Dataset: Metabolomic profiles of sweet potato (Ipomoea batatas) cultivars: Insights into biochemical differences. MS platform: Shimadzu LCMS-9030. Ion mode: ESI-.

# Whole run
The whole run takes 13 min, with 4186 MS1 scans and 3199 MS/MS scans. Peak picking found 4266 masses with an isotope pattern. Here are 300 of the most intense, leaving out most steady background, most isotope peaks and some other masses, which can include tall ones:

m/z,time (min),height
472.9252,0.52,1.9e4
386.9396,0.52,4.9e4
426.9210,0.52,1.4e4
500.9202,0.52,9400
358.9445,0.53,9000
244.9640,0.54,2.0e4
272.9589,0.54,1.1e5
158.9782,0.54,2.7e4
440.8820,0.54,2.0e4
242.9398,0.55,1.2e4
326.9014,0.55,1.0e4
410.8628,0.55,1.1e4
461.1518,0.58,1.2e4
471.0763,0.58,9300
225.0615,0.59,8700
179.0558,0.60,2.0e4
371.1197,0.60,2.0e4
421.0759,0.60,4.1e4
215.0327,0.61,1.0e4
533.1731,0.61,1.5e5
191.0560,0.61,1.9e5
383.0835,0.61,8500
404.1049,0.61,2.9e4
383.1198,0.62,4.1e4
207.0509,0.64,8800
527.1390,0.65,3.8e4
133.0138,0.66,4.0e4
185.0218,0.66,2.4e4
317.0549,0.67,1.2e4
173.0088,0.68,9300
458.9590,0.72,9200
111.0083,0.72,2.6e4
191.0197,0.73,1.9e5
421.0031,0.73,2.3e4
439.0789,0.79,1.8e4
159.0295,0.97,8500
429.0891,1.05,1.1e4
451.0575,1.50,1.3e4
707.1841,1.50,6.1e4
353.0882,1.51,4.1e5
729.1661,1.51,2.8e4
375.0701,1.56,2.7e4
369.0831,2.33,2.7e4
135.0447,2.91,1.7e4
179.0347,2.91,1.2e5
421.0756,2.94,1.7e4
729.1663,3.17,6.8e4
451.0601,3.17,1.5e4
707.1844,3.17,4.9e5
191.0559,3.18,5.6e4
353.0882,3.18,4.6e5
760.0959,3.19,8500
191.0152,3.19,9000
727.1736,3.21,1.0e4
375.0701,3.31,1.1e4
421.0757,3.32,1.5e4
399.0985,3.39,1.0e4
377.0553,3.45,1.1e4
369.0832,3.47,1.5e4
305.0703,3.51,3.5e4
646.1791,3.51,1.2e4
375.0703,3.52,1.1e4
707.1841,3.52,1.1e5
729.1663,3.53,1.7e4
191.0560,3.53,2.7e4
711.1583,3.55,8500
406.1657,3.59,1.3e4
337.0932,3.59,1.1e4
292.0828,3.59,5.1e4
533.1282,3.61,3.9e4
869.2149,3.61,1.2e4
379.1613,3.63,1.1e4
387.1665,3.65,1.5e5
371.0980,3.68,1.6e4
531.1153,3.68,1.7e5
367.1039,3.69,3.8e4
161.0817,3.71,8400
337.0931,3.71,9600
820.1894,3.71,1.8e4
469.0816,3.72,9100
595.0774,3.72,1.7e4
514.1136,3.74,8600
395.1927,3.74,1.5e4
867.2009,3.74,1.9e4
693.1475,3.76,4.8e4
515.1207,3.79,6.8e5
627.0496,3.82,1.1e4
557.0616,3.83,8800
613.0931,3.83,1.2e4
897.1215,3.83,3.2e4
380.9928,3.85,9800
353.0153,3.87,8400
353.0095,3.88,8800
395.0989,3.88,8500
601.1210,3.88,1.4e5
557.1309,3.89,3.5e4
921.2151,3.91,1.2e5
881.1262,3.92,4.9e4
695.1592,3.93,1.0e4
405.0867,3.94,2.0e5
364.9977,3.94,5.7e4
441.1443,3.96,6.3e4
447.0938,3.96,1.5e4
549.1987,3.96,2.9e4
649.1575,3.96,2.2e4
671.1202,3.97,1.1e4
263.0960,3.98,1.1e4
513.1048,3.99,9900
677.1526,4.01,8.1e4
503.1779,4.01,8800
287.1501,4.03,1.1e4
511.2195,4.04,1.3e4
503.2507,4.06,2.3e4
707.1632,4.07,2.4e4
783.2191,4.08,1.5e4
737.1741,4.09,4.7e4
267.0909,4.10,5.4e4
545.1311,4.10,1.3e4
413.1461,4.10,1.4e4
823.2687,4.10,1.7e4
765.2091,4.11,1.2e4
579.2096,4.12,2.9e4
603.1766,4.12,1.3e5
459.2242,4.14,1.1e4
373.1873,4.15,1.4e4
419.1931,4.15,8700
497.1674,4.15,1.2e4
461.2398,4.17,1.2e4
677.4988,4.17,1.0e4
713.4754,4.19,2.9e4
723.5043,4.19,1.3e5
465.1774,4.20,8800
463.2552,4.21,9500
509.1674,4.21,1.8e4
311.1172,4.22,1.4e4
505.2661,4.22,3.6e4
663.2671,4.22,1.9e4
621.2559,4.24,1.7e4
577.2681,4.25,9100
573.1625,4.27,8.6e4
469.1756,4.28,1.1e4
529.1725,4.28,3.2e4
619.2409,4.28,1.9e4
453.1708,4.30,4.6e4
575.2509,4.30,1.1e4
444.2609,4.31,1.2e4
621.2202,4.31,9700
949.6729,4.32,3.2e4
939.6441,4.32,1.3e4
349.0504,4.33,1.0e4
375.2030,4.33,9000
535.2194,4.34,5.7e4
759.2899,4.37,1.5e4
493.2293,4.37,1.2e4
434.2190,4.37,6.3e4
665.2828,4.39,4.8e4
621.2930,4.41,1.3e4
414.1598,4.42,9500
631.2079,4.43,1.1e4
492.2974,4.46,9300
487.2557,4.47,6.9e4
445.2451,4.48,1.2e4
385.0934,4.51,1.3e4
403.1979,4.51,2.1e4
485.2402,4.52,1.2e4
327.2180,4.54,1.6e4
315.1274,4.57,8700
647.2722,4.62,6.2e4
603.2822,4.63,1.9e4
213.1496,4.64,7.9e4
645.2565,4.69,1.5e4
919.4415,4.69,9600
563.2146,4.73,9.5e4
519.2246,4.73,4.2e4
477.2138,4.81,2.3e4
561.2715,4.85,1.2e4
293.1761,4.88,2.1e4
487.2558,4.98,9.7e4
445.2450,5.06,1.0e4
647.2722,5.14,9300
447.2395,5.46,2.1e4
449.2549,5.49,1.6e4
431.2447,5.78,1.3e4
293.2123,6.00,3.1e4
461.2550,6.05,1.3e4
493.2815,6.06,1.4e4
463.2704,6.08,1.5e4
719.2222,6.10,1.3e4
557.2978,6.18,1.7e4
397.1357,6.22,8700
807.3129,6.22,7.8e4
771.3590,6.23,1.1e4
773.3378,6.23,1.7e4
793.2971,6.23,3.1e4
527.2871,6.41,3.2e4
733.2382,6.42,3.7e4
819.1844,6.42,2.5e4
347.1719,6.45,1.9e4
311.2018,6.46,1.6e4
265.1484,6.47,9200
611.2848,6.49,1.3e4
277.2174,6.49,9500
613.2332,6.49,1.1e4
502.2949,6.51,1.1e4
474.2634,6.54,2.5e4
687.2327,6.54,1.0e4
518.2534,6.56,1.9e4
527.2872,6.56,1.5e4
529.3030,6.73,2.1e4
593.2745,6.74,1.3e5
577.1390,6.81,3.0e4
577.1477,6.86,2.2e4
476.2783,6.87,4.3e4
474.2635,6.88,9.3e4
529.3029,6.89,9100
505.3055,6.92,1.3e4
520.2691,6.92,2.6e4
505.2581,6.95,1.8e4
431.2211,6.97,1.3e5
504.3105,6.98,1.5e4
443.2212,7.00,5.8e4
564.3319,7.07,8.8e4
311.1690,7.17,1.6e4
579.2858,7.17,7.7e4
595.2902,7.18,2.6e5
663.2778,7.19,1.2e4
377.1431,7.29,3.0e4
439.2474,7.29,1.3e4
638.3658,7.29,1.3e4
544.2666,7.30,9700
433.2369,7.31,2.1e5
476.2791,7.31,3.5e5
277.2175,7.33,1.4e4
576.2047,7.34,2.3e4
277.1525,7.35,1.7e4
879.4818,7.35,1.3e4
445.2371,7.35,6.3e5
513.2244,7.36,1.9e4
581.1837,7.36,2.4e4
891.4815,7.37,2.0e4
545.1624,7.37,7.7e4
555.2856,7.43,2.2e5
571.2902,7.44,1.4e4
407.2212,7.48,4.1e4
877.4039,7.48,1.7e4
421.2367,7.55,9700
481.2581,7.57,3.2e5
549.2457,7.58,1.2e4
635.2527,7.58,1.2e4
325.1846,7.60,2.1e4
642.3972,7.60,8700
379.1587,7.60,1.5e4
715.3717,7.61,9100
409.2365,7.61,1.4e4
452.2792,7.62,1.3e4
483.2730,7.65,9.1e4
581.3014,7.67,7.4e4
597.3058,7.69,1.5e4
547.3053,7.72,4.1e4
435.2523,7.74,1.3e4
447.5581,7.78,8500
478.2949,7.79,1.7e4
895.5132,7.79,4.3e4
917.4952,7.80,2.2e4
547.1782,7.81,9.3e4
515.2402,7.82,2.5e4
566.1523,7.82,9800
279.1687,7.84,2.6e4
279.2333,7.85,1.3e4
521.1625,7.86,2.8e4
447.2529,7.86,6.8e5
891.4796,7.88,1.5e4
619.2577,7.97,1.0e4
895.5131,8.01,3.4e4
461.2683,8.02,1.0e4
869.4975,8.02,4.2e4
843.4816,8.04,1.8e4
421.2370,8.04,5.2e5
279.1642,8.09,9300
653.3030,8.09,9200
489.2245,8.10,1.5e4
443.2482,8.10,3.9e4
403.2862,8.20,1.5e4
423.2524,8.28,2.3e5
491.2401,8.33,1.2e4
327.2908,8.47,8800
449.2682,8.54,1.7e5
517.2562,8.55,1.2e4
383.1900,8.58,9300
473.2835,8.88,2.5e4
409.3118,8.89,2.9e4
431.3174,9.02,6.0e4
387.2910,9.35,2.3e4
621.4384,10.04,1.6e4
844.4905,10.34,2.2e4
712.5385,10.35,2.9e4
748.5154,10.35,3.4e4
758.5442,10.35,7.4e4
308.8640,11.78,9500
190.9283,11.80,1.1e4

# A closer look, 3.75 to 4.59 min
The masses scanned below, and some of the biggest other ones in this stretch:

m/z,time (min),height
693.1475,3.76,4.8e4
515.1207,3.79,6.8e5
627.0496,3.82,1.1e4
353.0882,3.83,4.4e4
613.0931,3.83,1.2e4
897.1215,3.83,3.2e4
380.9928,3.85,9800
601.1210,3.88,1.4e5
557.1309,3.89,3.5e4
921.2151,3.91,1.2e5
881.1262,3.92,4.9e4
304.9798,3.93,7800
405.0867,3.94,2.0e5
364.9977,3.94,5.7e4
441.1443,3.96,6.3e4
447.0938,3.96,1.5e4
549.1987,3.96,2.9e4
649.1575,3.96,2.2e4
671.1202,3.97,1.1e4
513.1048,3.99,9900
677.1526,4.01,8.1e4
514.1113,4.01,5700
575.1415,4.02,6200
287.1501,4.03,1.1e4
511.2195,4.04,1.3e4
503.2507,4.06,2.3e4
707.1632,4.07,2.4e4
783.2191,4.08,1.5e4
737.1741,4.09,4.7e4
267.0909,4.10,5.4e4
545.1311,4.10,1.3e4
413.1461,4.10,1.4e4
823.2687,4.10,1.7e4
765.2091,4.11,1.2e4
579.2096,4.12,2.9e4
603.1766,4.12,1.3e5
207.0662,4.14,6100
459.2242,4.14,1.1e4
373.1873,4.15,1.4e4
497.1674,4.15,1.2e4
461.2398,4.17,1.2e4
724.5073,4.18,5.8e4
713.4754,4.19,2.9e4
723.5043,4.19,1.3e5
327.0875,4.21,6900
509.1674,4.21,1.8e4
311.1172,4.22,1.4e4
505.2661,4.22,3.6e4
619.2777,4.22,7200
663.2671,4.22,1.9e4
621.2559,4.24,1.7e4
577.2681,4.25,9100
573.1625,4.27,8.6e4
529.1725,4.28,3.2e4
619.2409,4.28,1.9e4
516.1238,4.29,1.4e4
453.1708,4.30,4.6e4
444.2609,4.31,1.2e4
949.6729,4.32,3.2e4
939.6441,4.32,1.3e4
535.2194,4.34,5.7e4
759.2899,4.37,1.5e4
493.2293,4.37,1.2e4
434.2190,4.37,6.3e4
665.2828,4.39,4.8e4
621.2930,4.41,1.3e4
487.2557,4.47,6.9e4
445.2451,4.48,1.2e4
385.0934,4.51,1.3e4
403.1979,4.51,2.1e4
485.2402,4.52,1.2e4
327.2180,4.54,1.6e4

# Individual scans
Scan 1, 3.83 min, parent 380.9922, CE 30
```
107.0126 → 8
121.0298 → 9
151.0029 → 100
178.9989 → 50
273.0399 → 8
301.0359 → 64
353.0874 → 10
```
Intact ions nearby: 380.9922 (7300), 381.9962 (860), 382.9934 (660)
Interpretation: Ion formula C15H9O10S-; adduct and structure open. Likely class: Flavonoids.
Annotated peaks:
  121.0298 = C7H5O2-
  273.0399 = C14H9O6-
  301.0359 = C15H9O7- loss of SO3

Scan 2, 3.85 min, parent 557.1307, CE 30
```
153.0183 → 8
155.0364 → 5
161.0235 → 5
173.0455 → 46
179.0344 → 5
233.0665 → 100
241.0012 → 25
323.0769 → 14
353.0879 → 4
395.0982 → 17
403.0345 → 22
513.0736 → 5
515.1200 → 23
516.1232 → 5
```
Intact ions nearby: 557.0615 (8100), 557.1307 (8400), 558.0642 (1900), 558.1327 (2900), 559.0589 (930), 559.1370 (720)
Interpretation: C27H25O13-; most likely C27H26O13 as [M-H]-. No structure assigned.
Annotated peaks:
  153.0183 = C7H5O4-
  161.0235 = C9H5O3-
  173.0455 = C7H9O5-
  179.0344 = C9H7O4-
  233.0665 = C9H13O7-
  323.0769 = C15H15O8-
  353.0879 = C16H17O9-
  395.0982 = C18H19O10-
  515.1200 = C25H23O12- loss of C2H2O
Chance of each structure for C27H26O13 [M-H]-:
  CC(=O)OC1CC(O)(C(=O)O)CC(OC(=O)C=Cc2ccc(O)c(O)c2)C1OC(=O)C=Cc1ccc(O)c(O)c1 (in silico), p=6%
  CC(=O)OC1C(OC(=O)C=Cc2ccc(O)c(O)c2)CC(O)(C(=O)O)CC1OC(=O)C=Cc1ccc(O)c(O)c1 (in silico), p=5%
  none of these, p=89%

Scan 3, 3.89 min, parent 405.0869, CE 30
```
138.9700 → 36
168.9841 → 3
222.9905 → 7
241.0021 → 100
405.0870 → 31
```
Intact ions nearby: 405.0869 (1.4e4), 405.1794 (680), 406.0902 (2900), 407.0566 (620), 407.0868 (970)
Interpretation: C16H21O10S-; most likely C16H22O10S as [M-H]-. No structure assigned.
Annotated peaks:
  138.9700 = C2H3O5S-
  222.9905 = C6H7O7S-
  241.0021 = C6H9O8S-
  405.0870 = C16H21O10S- (precursor)
Chance of each structure for C16H22O10S [M-H]-:
  C=CCc1ccc(OC2OC(COS(=O)(=O)O)C(O)C(O)C2O)c(OC)c1 (in silico), p=6%
  CC(=O)CCc1ccc(OC2OC(COS(=O)(=O)O)C(O)C(O)C2O)cc1 (in silico), p=4%
  none of these, p=90%

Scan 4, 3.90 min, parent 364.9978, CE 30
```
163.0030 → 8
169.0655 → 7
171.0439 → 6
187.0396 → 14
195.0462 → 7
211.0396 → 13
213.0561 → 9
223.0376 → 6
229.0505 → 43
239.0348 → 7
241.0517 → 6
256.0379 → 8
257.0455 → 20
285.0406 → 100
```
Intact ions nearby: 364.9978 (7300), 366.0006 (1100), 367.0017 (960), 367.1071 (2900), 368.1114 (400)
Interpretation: C15H9O9S-; most likely C15H10O9S as [M-H]-. No structure assigned. Likely class: Flavonoids.
Annotated peaks:
  169.0655 = C12H9O-
  171.0439 = C11H7O2-
  187.0396 = C11H7O3-
  211.0396 = C13H7O3-
  213.0561 = C13H9O3-
  229.0505 = C13H9O4-
  257.0455 = C14H9O5-
  285.0406 = C15H9O6- loss of SO3
Chance of each structure for C15H10O9S [M-H]-:
  Kaempferol 3-O-sulfate, O=c1c(OS(=O)(=O)O)c(-c2ccc(O)cc2)oc2cc(O)cc(O)c12, p=18%
  O=c1c(O)c(-c2ccc(O)cc2)oc2cc(O)cc(OS(=O)(=O)O)c12 (in silico), p=3%
  none of these, p=79%

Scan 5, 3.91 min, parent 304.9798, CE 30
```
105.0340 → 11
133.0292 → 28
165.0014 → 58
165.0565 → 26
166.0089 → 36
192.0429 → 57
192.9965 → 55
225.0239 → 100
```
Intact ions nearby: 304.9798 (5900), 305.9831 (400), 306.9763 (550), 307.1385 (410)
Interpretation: C10H9O7S2-; most likely C10H10O7S2 as [M-H]-. No structure assigned.
Annotated peaks:
  105.0340 = C7H5O-
  133.0292 = C8H5O2-
  165.0014 = C8H5O2S-
  166.0089 = C8H6O2S-•
  192.0429 = C10H8O4-•
  192.9965 = C9H5O3S-

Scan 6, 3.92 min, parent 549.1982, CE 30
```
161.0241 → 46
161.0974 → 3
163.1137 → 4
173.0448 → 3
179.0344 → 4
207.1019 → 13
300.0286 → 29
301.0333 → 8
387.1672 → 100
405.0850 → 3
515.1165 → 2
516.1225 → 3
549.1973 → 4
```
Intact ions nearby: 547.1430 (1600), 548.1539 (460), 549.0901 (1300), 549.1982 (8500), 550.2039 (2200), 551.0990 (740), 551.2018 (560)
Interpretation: Ion formula C27H33O12-; adduct and structure open.
Annotated peaks:
  161.0241 = C9H5O3-
  179.0344 = C9H7O4-
  207.1019 = C12H15O3-
  300.0286 = C15H8O7-•
  387.1672 = C18H27O9-
  549.1973 = C27H33O12- (precursor)

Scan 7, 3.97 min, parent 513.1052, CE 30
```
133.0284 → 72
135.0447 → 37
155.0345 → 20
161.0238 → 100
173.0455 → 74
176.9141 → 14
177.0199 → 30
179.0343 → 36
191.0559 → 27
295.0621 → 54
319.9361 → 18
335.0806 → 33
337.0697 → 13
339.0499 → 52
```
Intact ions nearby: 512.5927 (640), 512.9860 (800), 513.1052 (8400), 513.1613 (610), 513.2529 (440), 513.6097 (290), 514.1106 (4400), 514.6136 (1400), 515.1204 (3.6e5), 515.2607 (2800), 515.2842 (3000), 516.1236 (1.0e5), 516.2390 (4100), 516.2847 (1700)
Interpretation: C25H21O12-; most likely C25H22O12 as [M-H]-. No structure assigned.
Annotated peaks:
  133.0284 = C8H5O2-
  135.0447 = C8H7O2-
  155.0345 = C7H7O4-
  161.0238 = C9H5O3-
  173.0455 = C7H9O5-
  177.0199 = C9H5O4-
  179.0343 = C9H7O4-
  191.0559 = C7H11O6-
  295.0621 = C17H11O5-
  337.0697 = C19H13O6-
  339.0499 = C18H11O7-

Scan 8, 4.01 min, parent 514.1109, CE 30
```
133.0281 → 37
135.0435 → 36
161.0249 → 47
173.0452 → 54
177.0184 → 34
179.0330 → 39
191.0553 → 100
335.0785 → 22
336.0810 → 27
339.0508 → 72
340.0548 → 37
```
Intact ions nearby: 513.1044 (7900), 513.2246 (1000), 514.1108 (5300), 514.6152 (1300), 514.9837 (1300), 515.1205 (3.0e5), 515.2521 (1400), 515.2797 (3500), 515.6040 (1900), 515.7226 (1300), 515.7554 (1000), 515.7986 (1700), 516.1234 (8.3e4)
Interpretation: C25H21O12-; most likely C25H22O12 as [M-H]-. No structure assigned. The selected precursor is its M+1 isotope peak.

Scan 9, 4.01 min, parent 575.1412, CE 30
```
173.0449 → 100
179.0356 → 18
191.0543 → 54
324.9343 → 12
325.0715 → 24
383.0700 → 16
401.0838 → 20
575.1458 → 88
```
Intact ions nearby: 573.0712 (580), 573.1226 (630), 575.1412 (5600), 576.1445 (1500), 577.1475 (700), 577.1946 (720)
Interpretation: Candidate ion formulas, none certain: C21H28N4O13P- 0.12.

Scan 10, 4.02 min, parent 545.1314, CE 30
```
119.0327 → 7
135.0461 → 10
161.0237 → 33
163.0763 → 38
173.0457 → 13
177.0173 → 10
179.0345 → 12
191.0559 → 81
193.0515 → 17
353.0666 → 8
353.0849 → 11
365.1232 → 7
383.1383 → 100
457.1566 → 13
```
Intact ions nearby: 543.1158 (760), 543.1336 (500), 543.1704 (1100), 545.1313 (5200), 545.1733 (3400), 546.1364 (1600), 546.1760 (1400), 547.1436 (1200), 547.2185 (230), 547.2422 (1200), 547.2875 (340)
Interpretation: Ion formula C26H25O13-; adduct and structure open. Likely class: Organooxygen compounds.
Annotated peaks:
  161.0237 = C9H5O3-
  163.0763 = C10H11O2-
  173.0457 = C7H9O5-
  179.0345 = C9H7O4-
  191.0559 = C7H11O6-
  353.0666 = C19H13O7-
  365.1232 = C18H21O8-

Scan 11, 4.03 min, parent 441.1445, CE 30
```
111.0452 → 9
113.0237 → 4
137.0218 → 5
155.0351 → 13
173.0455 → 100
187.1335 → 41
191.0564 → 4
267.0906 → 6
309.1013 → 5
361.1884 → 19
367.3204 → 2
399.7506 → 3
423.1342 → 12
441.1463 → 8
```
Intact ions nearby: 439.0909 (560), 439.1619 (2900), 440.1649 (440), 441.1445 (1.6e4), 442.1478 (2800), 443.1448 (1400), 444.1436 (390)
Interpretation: C17H29O11S-; most likely C17H30O11S as [M-H]-. No structure assigned. Likely class: Organooxygen compounds.
Annotated peaks:
  111.0452 = C6H7O2-
  155.0351 = C7H7O4-
  173.0455 = C7H9O5-
  187.1335 = C10H19O3-
  267.0906 = C10H19O6S-
  309.1013 = C12H21O7S-
  423.1342 = C17H27O10S- loss of H2O
  441.1463 = C17H29O11S- (precursor)

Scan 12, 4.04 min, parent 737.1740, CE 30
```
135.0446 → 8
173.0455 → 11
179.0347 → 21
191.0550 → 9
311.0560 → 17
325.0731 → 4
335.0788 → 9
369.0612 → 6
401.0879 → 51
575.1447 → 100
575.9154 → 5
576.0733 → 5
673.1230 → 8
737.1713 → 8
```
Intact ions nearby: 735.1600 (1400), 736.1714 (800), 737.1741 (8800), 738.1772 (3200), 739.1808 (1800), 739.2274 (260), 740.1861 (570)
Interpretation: C36H33O17-; most likely C36H34O17 as [M-H]-. No structure assigned.
Annotated peaks:
  135.0446 = C8H7O2-
  173.0455 = C7H9O5-
  179.0347 = C9H7O4-
  191.0550 = C7H11O6-
  311.0560 = C17H11O6-
  369.0612 = C19H13O8-
  401.0879 = C20H17O9-
  737.1713 = C36H33O17- (precursor)

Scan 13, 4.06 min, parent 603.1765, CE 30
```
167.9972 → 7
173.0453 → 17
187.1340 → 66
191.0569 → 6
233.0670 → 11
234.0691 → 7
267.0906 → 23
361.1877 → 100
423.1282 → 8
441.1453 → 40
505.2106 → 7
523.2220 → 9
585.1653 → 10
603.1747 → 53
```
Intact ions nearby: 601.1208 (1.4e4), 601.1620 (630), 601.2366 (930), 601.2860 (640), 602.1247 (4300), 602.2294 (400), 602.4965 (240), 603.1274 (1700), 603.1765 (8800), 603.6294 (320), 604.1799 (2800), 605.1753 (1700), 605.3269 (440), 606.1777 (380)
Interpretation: C26H35O14S-; most likely C26H36O14S as [M-H]-. No structure assigned.
Annotated peaks:
  173.0453 = C7H9O5-
  187.1340 = C10H19O3-
  233.0670 = C9H13O7-
  267.0906 = C10H19O6S-
  361.1877 = C17H29O8-
  585.1653 = C26H33O13S- loss of H2O
  603.1747 = C26H35O14S- (precursor)

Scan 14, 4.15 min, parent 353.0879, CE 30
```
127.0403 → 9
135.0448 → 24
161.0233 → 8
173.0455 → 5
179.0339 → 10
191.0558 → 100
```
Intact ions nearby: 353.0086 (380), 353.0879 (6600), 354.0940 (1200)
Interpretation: Putatively Chlorogenic Acid (C16H18O9, [M-H]-): O=C(C=Cc1ccc(O)c(O)c1)OC1CC(O)(C(=O)O)CC(O)C1O The isomer 1-Caffeoylquinic acid (O=C(C=Cc1ccc(O)c(O)c1)OC1(C(=O)O)CC(O)C(O)C(O)C1) fits about as well. (Organic oxygen compounds > Organooxygen compounds).
Annotated peaks:
  135.0448 = C8H7O2-
  161.0233 = C9H5O3-
  173.0455 = C7H9O5-
  179.0339 = C9H7O4-
  191.0558 = C7H11O6-

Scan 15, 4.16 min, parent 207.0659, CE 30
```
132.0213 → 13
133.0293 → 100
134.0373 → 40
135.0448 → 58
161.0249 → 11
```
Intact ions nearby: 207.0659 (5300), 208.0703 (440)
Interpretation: [M-H]- of Ethyl caffeate (C11H12O4); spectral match. CCOC(=O)C=Cc1ccc(O)c(O)c1. (Phenylpropanoids and polyketides / Cinnamic acids and derivatives).
Annotated peaks:
  133.0293 = C8H5O2- from *C=Cc1ccc(O)c(O)c1
  134.0373 = C8H6O2-•
  135.0448 = C8H7O2- from *C=Cc1ccc(O)c(O)c1
  161.0249 = C9H5O3- loss of C2H6O

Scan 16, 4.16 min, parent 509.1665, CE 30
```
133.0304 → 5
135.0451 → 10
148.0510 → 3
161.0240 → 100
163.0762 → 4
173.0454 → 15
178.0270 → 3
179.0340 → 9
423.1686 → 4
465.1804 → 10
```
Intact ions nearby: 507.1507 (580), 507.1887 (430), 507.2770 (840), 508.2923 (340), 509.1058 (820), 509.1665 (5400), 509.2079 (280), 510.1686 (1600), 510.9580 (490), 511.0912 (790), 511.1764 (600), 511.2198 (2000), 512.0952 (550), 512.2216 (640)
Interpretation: C24H29O12-; most likely C24H30O12 as [M-H]-. No structure assigned.
Annotated peaks:
  135.0451 = C8H7O2-
  161.0240 = C9H5O3-
  163.0762 = C10H11O2-
  173.0454 = C7H9O5-
  179.0340 = C9H7O4-

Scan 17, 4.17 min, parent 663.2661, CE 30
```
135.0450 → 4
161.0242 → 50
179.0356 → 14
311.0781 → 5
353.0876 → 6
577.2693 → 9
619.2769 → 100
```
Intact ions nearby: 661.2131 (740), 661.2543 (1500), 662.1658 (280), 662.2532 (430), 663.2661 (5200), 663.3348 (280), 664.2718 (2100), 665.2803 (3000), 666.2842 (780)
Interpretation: Ion formula C33H43O14-; adduct and structure open.
Annotated peaks:
  135.0450 = C8H7O2-
  161.0242 = C9H5O3-
  179.0356 = C9H7O4-
  311.0781 = C14H15O8-
  353.0876 = C16H17O9-
  619.2769 = C32H43O12- loss of CO2

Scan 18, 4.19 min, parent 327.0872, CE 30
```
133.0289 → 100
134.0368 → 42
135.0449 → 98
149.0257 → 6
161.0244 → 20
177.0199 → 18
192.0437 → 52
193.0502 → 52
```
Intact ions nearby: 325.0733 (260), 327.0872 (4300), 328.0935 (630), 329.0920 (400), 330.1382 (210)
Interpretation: Ion formula C18H15O6-; adduct and structure open.
Annotated peaks:
  133.0289 = C8H5O2-
  134.0368 = C8H6O2-•
  135.0449 = C8H7O2-
  161.0244 = C9H5O3-
  177.0199 = C9H5O4-
  193.0502 = C10H9O4-

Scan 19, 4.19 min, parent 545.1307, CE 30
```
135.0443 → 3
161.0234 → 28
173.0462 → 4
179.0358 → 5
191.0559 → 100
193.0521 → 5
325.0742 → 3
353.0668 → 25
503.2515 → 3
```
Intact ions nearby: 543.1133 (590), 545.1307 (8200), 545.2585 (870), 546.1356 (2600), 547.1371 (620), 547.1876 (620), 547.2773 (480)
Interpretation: Ion formula C26H25O13-; adduct and structure open. Likely class: Organooxygen compounds.
Annotated peaks:
  161.0234 = C9H5O3-
  173.0462 = C7H9O5-
  191.0559 = C7H11O6-
  353.0668 = C19H13O7-

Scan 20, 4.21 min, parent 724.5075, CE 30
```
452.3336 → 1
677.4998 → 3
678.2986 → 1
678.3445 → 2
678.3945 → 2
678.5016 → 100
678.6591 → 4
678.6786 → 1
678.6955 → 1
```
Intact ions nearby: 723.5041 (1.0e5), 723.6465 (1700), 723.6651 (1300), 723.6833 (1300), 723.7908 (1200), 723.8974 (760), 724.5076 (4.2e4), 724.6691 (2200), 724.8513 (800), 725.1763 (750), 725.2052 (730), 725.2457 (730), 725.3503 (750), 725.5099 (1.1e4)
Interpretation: Candidate ion formulas, none certain: C46H66N3O4- 0.46. Neutral losses: CH2O2 to 678.5016.

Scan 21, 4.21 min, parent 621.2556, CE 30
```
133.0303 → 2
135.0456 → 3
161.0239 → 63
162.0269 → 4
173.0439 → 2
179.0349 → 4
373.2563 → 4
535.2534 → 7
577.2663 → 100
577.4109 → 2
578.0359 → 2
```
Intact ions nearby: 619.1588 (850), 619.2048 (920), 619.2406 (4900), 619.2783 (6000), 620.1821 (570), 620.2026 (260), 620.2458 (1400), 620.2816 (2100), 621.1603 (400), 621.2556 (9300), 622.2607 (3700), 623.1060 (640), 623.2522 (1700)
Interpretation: Ion formula C31H41O13-; adduct and structure open.
Annotated peaks:
  161.0239 = C9H5O3-
  179.0349 = C9H7O4-
  535.2534 = C28H39O10- loss of C3H2O3
  577.2663 = C30H41O11- loss of CO2

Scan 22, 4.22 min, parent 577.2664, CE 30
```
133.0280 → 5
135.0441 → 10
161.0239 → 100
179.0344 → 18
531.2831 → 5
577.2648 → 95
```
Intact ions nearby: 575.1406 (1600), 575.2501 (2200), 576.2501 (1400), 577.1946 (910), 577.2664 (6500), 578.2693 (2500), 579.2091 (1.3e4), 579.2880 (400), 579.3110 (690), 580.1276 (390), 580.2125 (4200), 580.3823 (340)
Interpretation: Appears at about the same time as scan 21, whose fragments include this mass, so it may be a piece formed before the scan. Without that clue: C30H41O11-; most likely C30H42O11 as [M-H]-. No structure assigned.
Annotated peaks:
  135.0441 = C8H7O2-
  161.0239 = C9H5O3-
  179.0344 = C9H7O4-
  577.2648 = C30H41O11- (precursor)

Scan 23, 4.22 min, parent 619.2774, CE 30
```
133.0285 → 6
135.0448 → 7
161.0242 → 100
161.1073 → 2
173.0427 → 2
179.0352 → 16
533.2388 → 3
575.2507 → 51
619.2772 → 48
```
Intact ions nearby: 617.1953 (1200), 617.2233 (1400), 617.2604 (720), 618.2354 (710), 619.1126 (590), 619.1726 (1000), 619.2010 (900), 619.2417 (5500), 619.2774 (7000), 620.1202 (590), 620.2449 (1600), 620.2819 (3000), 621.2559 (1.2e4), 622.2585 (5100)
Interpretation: Comes out with scan 17, whose fragments include this mass, so it may be a piece broken off in the ion source. Without that clue: C32H43O12-; most likely C32H44O12 as [M-H]-. No structure assigned.
Annotated peaks:
  133.0285 = C8H5O2-
  135.0448 = C8H7O2-
  161.0242 = C9H5O3-
  179.0352 = C9H7O4-
  575.2507 = C30H39O11- loss of C2H4O
  619.2772 = C32H43O12- (precursor)

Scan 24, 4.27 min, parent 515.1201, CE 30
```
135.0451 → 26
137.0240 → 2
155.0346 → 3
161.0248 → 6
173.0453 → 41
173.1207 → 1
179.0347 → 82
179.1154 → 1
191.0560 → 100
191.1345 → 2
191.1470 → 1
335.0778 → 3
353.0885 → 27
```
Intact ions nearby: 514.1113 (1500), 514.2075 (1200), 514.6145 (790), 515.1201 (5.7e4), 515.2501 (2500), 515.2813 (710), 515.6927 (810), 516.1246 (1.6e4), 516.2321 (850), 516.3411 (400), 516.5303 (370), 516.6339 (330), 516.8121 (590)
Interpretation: Likely 3,4-di-O-caffeoylquinic acid, O=C(C=Cc1ccc(O)c(O)c1)OC1CC(O)(C(=O)O)CC(O)C1OC(=O)C=Cc1ccc(O)c(O)c1 (C25H24O12, [M-H]-). Likely class: Organooxygen compounds.
Annotated peaks:
  135.0451 = C8H7O2- from *C=Cc1ccc(O)c(O)c1
  161.0248 = C9H5O3- from *C(=O)C=Cc1ccc(O)c(O)c1
  173.0453 = C7H9O5-
  179.0347 = C9H7O4- caffeate
  191.0560 = C7H11O6- quinate
  353.0885 = C16H17O9-
Chance of each structure for C25H24O12 [M-H]-:
  3,4-di-O-caffeoylquinic acid, O=C(C=Cc1ccc(O)c(O)c1)OC1CC(O)(C(=O)O)CC(O)C1OC(=O)C=Cc1ccc(O)c(O)c1, p=70%
  Isochlorogenic acid A, O=C(C=Cc1ccc(O)c(O)c1)OC1CC(O)(C(=O)O)CC(OC(=O)C=Cc2ccc(O)c(O)c2)C1O, p=5%
  none of these, p=25%

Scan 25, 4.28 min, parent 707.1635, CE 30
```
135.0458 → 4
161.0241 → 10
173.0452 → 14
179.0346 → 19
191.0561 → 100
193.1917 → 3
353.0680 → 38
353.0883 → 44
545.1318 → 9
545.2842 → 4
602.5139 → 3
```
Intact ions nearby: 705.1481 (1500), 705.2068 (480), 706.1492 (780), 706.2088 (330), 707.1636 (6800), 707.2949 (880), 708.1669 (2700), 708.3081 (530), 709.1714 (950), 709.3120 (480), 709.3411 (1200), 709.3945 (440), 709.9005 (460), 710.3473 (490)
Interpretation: Ion formula C35H31O16-; adduct and structure open.
Annotated peaks:
  135.0458 = C8H7O2-
  161.0241 = C9H5O3-
  173.0452 = C7H9O5-
  179.0346 = C9H7O4-
  191.0561 = C7H11O6-
  353.0680 = C19H13O7-
  353.0883 = C16H17O9-
  545.1318 = C26H25O13-

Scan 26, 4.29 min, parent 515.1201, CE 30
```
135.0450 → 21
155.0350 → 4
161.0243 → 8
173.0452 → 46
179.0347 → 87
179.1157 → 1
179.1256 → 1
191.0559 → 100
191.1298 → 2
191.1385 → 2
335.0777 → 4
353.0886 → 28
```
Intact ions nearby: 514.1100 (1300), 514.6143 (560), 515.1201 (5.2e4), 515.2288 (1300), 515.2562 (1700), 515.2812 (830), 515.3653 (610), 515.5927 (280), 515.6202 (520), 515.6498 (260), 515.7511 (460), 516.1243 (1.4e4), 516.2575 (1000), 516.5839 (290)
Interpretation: Likely 3,4-di-O-caffeoylquinic acid, O=C(C=Cc1ccc(O)c(O)c1)OC1CC(O)(C(=O)O)CC(O)C1OC(=O)C=Cc1ccc(O)c(O)c1 (C25H24O12, [M-H]-). Likely class: Organooxygen compounds.
Annotated peaks:
  135.0450 = C8H7O2- from *C=Cc1ccc(O)c(O)c1
  155.0350 = C7H7O4-
  161.0243 = C9H5O3- from *C(=O)C=Cc1ccc(O)c(O)c1
  173.0452 = C7H9O5-
  179.0347 = C9H7O4- caffeate
  191.0559 = C7H11O6- quinate
  353.0886 = C16H17O9-
Chance of each structure for C25H24O12 [M-H]-:
  3,4-di-O-caffeoylquinic acid, O=C(C=Cc1ccc(O)c(O)c1)OC1CC(O)(C(=O)O)CC(O)C1OC(=O)C=Cc1ccc(O)c(O)c1, p=70%
  Isochlorogenic acid A, O=C(C=Cc1ccc(O)c(O)c1)OC1CC(O)(C(=O)O)CC(OC(=O)C=Cc2ccc(O)c(O)c2)C1O, p=5%
  none of these, p=25%

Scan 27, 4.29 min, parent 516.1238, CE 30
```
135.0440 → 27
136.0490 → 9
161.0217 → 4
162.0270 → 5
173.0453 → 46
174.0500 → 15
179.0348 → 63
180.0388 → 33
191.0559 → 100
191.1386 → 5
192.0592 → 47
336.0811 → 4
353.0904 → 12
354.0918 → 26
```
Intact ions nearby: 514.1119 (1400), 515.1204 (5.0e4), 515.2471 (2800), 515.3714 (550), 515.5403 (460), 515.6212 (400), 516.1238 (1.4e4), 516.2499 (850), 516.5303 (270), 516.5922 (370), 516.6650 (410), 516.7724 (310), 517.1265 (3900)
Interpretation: Likely 3,4-di-O-caffeoylquinic acid, O=C(C=Cc1ccc(O)c(O)c1)OC1CC(O)(C(=O)O)CC(O)C1OC(=O)C=Cc1ccc(O)c(O)c1 (C25H24O12, [M-H]-). Likely class: Organooxygen compounds. The selected precursor is its M+1 isotope peak.

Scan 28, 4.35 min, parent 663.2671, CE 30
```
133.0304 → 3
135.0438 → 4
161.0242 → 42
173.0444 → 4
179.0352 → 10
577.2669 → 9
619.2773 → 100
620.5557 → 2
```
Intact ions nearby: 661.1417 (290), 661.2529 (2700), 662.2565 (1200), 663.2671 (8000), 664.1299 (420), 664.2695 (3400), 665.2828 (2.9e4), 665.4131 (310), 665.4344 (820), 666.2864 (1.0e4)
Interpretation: C33H43O14-; most likely C33H44O14 as [M-H]-. No structure assigned.
Annotated peaks:
  161.0242 = C9H5O3-
  179.0352 = C9H7O4-
  577.2669 = C30H41O11- loss of C3H2O3
  619.2773 = C32H43O12- loss of CO2

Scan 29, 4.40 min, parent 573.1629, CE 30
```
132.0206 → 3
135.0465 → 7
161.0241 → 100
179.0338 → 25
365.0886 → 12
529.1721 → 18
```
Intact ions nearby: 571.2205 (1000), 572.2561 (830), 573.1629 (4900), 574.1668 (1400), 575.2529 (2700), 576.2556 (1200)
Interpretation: C28H29O13-; most likely C28H30O13 as [M-H]-. No structure assigned. Likely class: Organooxygen compounds.
Annotated peaks:
  161.0241 = C9H5O3-
  179.0338 = C9H7O4-
  365.0886 = C17H17O9-
  529.1721 = C27H29O11- loss of CO2

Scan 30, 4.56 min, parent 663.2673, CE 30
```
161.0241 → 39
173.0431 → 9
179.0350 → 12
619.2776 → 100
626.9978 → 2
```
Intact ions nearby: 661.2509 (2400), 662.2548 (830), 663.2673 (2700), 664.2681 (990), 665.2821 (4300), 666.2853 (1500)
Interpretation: C33H43O14-; most likely C33H44O14 as [M-H]-. No structure assigned.
Annotated peaks:
  161.0241 = C9H5O3-
  179.0350 = C9H7O4-
  619.2776 = C32H43O12- loss of CO2

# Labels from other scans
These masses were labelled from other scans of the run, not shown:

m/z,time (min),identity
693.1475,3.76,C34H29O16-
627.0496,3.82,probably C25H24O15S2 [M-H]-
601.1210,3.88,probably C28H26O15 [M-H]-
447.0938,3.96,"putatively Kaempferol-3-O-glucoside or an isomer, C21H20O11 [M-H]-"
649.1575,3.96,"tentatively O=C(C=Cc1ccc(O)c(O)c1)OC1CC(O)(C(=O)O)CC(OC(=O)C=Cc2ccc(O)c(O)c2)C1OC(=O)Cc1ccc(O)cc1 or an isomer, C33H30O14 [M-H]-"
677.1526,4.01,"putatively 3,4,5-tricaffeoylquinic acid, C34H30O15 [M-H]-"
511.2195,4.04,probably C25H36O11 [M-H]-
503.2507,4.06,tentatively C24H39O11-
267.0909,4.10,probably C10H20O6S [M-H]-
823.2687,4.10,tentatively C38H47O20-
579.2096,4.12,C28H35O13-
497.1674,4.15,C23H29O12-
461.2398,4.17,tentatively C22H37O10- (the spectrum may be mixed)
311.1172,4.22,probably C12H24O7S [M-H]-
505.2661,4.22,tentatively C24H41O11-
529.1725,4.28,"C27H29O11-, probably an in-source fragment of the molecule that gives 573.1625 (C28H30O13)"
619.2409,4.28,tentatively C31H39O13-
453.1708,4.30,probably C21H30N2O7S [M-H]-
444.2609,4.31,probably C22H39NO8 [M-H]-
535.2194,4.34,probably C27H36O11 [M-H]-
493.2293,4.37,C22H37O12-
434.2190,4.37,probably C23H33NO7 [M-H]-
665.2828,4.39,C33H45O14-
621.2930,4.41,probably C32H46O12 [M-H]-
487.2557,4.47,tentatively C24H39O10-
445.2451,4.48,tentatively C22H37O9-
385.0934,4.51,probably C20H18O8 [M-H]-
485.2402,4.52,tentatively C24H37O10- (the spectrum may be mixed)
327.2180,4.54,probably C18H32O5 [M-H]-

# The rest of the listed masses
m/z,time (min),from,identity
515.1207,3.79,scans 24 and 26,"likely 3,4-di-O-caffeoylquinic acid, C25H24O12 [M-H]-"
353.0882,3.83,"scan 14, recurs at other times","putatively Chlorogenic Acid or an isomer, C16H18O9 [M-H]- (perhaps background, or a peak's tail)"
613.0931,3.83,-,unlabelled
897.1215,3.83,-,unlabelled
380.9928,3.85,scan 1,C15H9O10S-
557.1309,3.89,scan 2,probably C27H26O13 [M-H]-
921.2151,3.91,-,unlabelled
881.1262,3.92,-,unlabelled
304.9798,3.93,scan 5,probably C10H10O7S2 [M-H]-
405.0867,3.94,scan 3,probably C16H22O10S [M-H]-
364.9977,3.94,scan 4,probably C15H10O9S [M-H]-
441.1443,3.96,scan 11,probably C17H30O11S [M-H]-
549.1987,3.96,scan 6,C27H33O12-
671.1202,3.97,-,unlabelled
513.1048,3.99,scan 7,probably C25H22O12 [M-H]-
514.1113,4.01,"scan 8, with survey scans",probably an isotope peak of 513.1048
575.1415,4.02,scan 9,unlabelled
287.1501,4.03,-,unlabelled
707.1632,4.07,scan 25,C35H31O16-
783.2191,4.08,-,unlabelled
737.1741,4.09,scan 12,probably C36H34O17 [M-H]-
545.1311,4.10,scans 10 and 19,C26H25O13-
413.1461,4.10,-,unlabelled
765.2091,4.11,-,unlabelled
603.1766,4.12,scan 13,probably C26H36O14S [M-H]-
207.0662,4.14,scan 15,"putatively Ethyl caffeate, C11H12O4 [M-H]-"
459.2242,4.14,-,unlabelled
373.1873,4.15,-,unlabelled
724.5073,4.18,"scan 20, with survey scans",probably an isotope peak of 723.5043
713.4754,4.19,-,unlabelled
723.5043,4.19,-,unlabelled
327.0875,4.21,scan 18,C18H15O6-
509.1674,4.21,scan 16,probably C24H30O12 [M-H]-
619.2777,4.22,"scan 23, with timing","C32H43O12-, probably an in-source fragment of the molecule that gives 663.2671 (C33H44O14)"
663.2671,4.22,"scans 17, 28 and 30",probably C33H44O14 [M-H]-
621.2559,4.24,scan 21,C31H41O13-
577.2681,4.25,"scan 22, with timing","C30H41O11-, probably an in-source fragment of the molecule that gives 621.2559 (C31H41O13-)"
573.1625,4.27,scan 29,probably C28H30O13 [M-H]-
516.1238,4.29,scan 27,perhaps an isotope peak of C25H23O12-
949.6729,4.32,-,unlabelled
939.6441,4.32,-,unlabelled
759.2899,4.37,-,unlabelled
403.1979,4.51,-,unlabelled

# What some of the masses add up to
- At 4.22 min, 2 masses probably come from one molecule, C33H44O14: 663.2671 [M-H]- and 619.2777 fragment.
- At 4.27 min, 2 masses probably come from one molecule, C28H30O13: 573.1625 [M-H]- and 529.1725 fragment.